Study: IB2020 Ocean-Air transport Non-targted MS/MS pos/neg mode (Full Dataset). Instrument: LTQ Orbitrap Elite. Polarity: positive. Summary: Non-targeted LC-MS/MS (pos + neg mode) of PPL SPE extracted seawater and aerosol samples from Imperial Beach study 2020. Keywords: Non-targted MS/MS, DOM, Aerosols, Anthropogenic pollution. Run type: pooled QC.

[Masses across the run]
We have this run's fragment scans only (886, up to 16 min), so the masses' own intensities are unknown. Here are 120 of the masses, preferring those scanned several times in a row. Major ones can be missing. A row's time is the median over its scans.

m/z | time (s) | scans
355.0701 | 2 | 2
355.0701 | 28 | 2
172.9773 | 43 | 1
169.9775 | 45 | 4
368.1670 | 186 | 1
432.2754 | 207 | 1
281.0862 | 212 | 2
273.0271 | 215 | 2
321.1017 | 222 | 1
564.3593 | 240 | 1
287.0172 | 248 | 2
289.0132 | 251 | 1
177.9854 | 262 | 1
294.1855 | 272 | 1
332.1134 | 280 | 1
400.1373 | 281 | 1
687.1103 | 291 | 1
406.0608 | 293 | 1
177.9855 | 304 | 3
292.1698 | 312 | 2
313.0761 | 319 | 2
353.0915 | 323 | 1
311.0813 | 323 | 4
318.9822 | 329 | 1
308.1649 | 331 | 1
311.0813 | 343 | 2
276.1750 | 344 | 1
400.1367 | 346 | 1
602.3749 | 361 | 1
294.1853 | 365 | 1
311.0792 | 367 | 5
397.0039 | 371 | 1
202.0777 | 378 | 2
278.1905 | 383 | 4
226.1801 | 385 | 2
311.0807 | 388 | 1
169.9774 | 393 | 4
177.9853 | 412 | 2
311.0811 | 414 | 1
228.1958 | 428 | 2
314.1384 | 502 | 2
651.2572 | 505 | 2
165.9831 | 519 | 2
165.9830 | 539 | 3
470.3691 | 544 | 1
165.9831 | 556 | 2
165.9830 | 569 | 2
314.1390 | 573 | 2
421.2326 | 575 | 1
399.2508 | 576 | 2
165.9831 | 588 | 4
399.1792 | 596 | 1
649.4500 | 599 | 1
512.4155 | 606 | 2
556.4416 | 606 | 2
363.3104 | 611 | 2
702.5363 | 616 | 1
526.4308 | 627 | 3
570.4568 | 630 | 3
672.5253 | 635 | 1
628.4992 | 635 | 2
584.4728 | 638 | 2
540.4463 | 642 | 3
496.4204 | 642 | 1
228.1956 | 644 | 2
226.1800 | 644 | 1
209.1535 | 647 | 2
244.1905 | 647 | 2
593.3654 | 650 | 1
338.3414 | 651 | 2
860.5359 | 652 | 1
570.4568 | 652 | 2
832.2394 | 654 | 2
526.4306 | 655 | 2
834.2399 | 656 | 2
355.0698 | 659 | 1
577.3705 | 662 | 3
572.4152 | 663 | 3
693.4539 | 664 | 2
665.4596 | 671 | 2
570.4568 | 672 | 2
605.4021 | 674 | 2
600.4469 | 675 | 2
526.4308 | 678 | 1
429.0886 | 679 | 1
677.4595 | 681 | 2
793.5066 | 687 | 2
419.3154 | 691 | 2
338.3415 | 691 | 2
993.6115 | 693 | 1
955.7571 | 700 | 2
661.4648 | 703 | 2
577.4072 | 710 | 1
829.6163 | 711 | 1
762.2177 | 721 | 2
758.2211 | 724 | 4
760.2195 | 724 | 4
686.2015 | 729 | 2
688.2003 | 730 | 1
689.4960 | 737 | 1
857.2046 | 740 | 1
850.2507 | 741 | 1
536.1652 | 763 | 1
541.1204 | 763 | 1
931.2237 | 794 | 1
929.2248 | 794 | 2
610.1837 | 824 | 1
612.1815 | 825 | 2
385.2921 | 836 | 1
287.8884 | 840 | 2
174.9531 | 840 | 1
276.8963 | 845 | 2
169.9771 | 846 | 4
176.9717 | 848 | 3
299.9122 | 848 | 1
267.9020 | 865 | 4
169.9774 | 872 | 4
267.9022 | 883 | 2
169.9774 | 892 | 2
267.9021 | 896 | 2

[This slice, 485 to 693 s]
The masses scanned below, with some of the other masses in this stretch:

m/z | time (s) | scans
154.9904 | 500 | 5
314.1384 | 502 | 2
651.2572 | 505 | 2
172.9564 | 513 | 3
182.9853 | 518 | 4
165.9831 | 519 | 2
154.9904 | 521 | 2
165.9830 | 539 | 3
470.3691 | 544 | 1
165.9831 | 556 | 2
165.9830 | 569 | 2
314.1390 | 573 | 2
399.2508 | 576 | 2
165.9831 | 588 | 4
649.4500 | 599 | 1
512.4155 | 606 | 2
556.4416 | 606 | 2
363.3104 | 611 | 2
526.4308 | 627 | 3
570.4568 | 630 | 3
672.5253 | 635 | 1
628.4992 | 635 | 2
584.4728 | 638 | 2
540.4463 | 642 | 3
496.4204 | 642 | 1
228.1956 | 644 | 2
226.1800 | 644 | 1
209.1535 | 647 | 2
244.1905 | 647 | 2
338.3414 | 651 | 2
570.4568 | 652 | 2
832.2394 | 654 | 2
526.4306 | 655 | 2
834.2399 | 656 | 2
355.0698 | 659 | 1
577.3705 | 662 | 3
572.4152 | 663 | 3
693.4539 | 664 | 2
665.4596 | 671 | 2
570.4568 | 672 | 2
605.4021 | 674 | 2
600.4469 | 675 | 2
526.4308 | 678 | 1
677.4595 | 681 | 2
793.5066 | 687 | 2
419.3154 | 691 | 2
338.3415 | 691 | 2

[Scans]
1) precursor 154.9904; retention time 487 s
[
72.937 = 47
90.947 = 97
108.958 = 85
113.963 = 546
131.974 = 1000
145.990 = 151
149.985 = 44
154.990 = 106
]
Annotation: Reads as inorganic or metal-containing ion. Confidence 0.80.

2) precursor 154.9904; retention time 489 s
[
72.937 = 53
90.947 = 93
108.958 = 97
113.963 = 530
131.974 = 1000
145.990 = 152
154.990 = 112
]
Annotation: Reads as inorganic or metal-containing ion. Confidence 0.80.

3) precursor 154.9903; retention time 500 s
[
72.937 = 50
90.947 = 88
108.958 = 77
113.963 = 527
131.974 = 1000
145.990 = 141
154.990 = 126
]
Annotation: Reads as inorganic or metal-containing ion. Confidence 0.80.

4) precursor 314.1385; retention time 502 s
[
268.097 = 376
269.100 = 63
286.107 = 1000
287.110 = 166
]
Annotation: [M+H]+ of C18H19NO4, probably Coumarin 314, CCOC(=O)c1cc2cc3c4c(c2oc1=O)CCCN4CCC3. Confidence 0.86. Likely class: Coumarins and derivatives.
Peak assignments:
m/z 268.097 C16H14NO3+
m/z 286.107 C16H16NO4+
Chance of each structure for C18H19NO4 [M+H]+:
Coumarin 314, CCOC(=O)c1cc2cc3c4c(c2oc1=O)CCCN4CCC3: 86%
something else: 14%

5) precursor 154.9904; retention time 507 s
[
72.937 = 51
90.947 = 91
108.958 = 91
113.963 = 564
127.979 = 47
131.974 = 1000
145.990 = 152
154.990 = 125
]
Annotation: Reads as inorganic or metal-containing ion. Confidence 0.80.

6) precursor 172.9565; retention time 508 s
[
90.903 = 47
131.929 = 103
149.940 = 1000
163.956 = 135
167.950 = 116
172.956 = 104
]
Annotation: Reads as inorganic or metal-containing ion. Confidence 0.80.

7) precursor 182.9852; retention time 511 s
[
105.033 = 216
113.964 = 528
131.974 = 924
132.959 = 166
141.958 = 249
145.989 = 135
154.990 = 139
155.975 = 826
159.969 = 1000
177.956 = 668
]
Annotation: Reads as inorganic or metal-containing ion. Confidence 0.80.

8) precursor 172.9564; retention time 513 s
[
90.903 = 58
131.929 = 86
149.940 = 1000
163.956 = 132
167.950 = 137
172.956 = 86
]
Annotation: Reads as inorganic or metal-containing ion. Confidence 0.80.

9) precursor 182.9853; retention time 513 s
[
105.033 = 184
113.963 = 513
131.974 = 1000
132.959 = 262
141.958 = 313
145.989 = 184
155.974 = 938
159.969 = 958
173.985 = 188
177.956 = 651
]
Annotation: Reads as inorganic or metal-containing ion. Confidence 0.80.

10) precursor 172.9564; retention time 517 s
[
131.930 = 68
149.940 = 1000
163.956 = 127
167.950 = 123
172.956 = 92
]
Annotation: Reads as inorganic or metal-containing ion. Confidence 0.80.

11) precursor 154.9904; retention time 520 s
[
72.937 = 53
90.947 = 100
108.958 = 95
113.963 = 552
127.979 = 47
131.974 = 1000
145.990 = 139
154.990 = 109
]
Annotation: Reads as inorganic or metal-containing ion. Confidence 0.80.

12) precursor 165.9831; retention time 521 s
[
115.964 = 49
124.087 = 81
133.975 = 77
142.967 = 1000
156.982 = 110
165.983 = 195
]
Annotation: Reads as inorganic or metal-containing ion. Confidence 0.80.

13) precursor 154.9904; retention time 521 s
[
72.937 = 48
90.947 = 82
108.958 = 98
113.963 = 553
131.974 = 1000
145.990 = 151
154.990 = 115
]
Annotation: Reads as inorganic or metal-containing ion. Confidence 0.80.

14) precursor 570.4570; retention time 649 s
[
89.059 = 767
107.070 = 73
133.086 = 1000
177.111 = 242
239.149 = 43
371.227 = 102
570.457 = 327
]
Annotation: C29H64NO9+; most likely C29H60O9 as [M+NH4]+. No structure assigned. Confidence 0.94. Likely class: Organooxygen compounds.
Peak assignments:
m/z 89.059 C4H9O2+
m/z 107.070 C4H11O3+
m/z 133.086 C6H13O3+
m/z 177.111 C8H17O4+
m/z 239.149 C10H23O6+
m/z 371.227 C16H35O9+
m/z 570.457 C29H64NO9+ precursor
Chance of each structure for C29H60O9 [M+NH4]+:
CCCCCCCCCCCC(C)OCCOCCOCCOCCOCCOCCOCCOCCO: 26%
CCCCCCCCCCCCCOCCOCCOCCOCCOCCOCCOCCOCCO: 14%
CCCCCCCCCCC(CC)OCCOCCOCCOCCOCCOCCOCCOCCO (in silico): 4%
CCCCCCC(CCCCCC)OCCOCCOCCOCCOCCOCCOCCOCCO (in silico): 3%
something else: 53%

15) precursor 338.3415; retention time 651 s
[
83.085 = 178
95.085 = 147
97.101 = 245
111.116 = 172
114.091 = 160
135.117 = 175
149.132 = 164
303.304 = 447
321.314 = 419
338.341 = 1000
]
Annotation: [M+H]+ of FA 22:1 amide, C22H43NO; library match, given at the level the spectrum supports. Compound class: fatty acid amide.
Peak assignments:
m/z 83.085 C6H11+
m/z 95.085 C7H11+
m/z 97.101 C7H13+
m/z 111.116 C8H15+
m/z 114.091 C6H12NO+
m/z 135.117 C10H15+
m/z 149.132 C11H17+
m/z 303.304 C22H39+
m/z 321.314 C22H41O+
m/z 338.341 C22H44NO+ precursor

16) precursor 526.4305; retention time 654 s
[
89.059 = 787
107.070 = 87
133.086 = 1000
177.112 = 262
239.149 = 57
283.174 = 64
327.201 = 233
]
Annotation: C27H60NO8+; most likely C27H56O8 as [M+NH4]+. No structure assigned. Confidence 0.98. Likely class: Organooxygen compounds.
Peak assignments:
m/z 107.070 C4H11O3+
m/z 239.149 C10H23O6+
m/z 283.174 C12H27O7+
m/z 327.201 C14H31O8+
Chance of each structure for C27H56O8 [M+NH4]+:
CCCCCCCCCCCCCOCCOCCOCCOCCOCCOCCOCCO: 19%
CCCCCCCCCCCC(C)OCCOCCOCCOCCOCCOCCOCCO (in silico): 10%
something else: 71%

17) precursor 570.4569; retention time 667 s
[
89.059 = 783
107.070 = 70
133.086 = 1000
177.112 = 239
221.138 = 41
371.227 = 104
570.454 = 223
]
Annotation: C29H64NO9+; most likely C29H60O9 as [M+NH4]+. No structure assigned. Confidence 0.95. Likely class: Organooxygen compounds.
Peak assignments:
m/z 89.059 C4H9O2+
m/z 107.070 C4H11O3+
m/z 133.086 C6H13O3+
m/z 177.112 C8H17O4+
m/z 221.138 C10H21O5+
m/z 371.227 C16H35O9+
m/z 570.454 C29H64NO9+ precursor
Chance of each structure for C29H60O9 [M+NH4]+:
CCCCCCCCCCCC(C)OCCOCCOCCOCCOCCOCCOCCOCCO: 26%
CCCCCCCCCCCCCOCCOCCOCCOCCOCCOCCOCCOCCO: 14%
CCCCCCCCCCC(CC)OCCOCCOCCOCCOCCOCCOCCOCCO (in silico): 4%
CCCCCCC(CCCCCC)OCCOCCOCCOCCOCCOCCOCCOCCO (in silico): 3%
something else: 53%

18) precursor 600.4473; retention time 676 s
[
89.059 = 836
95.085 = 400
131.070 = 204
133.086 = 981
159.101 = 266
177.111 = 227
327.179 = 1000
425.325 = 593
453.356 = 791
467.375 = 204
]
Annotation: Ion formula C33H62NO8+; adduct and structure open. Confidence 0.96. Likely class: Glycerolipids.
Peak assignments:
m/z 95.085 C7H11+
m/z 131.070 C6H11O3+
m/z 159.101 C8H15O3+
m/z 327.179 C17H27O6+
m/z 425.325 C25H45O5+
m/z 453.356 C27H49O5+

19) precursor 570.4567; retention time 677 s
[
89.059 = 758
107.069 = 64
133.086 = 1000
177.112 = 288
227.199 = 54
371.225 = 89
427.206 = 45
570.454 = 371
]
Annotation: C29H64NO9+; most likely C29H60O9 as [M+NH4]+. No structure assigned. Confidence 0.93. Likely class: Organooxygen compounds.
Peak assignments:
m/z 89.059 C4H9O2+
m/z 107.069 C4H11O3+
m/z 133.086 C6H13O3+
m/z 177.112 C8H17O4+
m/z 227.199 C14H27O2+
m/z 371.225 C16H35O9+
m/z 570.454 C29H64NO9+ precursor
Chance of each structure for C29H60O9 [M+NH4]+:
CCCCCCCCCCCC(C)OCCOCCOCCOCCOCCOCCOCCOCCO: 26%
CCCCCCCCCCCCCOCCOCCOCCOCCOCCOCCOCCOCCO: 14%
CCCCCCCCCCC(CC)OCCOCCOCCOCCOCCOCCOCCOCCO (in silico): 4%
CCCCCCC(CCCCCC)OCCOCCOCCOCCOCCOCCOCCOCCO (in silico): 3%
something else: 53%

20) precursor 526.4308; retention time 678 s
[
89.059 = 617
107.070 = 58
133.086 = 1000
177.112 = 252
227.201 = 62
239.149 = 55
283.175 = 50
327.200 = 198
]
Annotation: C27H60NO8+; most likely C27H56O8 as [M+NH4]+. No structure assigned. Confidence 0.97. Likely class: Organooxygen compounds.
Peak assignments:
m/z 107.070 C4H11O3+
m/z 227.201 C14H27O2+
m/z 239.149 C10H23O6+
m/z 283.175 C12H27O7+
m/z 327.200 C14H31O8+
Chance of each structure for C27H56O8 [M+NH4]+:
CCCCCCCCCCCCCOCCOCCOCCOCCOCCOCCOCCO: 19%
CCCCCCCCCCCC(C)OCCOCCOCCOCCOCCOCCOCCO (in silico): 10%
something else: 71%

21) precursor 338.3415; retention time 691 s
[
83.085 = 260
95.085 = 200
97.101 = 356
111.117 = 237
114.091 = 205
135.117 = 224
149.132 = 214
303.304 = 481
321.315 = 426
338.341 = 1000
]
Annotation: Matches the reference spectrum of FA 22:1 amide: C22H43NO, ion [M+H]+. Compound class: fatty acid amide.
Peak assignments:
m/z 83.085 C6H11+
m/z 95.085 C7H11+
m/z 97.101 C7H13+
m/z 111.117 C8H15+
m/z 114.091 C6H12NO+
m/z 135.117 C10H15+
m/z 149.132 C11H17+
m/z 303.304 C22H39+
m/z 321.315 C22H41O+
m/z 338.341 C22H44NO+ precursor

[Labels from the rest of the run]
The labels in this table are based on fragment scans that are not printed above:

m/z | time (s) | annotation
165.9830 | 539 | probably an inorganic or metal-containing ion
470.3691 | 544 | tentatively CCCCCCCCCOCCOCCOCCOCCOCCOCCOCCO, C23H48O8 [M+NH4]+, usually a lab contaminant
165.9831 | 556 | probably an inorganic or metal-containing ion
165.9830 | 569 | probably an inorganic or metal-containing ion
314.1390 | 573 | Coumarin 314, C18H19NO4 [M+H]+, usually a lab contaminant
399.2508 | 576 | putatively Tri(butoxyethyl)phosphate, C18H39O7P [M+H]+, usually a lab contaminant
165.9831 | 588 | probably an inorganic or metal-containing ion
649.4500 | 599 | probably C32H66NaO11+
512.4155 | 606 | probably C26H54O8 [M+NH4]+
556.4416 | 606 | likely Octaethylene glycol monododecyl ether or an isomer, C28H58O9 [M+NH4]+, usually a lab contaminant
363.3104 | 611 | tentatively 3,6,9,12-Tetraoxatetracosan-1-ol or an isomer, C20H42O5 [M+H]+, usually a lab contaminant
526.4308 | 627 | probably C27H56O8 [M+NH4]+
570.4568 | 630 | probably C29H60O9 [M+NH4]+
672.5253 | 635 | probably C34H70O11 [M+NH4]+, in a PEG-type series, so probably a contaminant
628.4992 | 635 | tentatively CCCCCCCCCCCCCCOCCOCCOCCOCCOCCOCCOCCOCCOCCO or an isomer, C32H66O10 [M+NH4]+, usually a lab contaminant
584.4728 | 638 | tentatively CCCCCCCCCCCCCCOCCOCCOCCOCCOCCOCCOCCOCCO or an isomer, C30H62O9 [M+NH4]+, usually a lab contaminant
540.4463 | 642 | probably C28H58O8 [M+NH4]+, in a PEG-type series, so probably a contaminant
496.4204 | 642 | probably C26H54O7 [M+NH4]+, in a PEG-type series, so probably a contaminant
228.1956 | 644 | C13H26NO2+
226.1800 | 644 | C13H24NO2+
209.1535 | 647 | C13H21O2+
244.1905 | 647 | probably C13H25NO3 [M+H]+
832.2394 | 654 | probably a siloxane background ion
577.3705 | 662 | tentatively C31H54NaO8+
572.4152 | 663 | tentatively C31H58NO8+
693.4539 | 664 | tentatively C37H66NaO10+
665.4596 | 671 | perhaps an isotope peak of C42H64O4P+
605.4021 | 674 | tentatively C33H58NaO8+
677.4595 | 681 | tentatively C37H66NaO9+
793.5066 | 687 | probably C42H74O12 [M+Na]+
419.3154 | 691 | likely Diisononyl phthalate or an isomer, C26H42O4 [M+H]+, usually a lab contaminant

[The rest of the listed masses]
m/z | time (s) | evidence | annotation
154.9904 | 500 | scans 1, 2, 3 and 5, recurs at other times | probably an inorganic or metal-containing ion (perhaps background, or a peak's tail)
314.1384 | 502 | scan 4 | likely Coumarin 314, C18H19NO4 [M+H]+, usually a lab contaminant
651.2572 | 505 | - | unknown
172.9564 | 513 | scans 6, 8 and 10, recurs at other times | probably an inorganic or metal-containing ion (perhaps background, or a peak's tail)
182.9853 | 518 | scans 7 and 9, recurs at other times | probably an inorganic or metal-containing ion (perhaps background, or a peak's tail)
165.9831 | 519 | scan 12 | probably an inorganic or metal-containing ion
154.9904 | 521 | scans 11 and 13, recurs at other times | probably an inorganic or metal-containing ion (perhaps background, or a peak's tail)
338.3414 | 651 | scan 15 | putatively FA 22:1 amide, C22H43NO [M+H]+, usually a lab contaminant
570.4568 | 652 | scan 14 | probably C29H60O9 [M+NH4]+
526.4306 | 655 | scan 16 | probably C27H56O8 [M+NH4]+
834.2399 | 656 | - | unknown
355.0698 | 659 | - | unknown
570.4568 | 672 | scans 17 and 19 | probably C29H60O9 [M+NH4]+
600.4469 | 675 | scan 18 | C33H62NO8+
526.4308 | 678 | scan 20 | probably C27H56O8 [M+NH4]+
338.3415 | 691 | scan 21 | putatively FA 22:1 amide, C22H43NO [M+H]+, usually a lab contaminant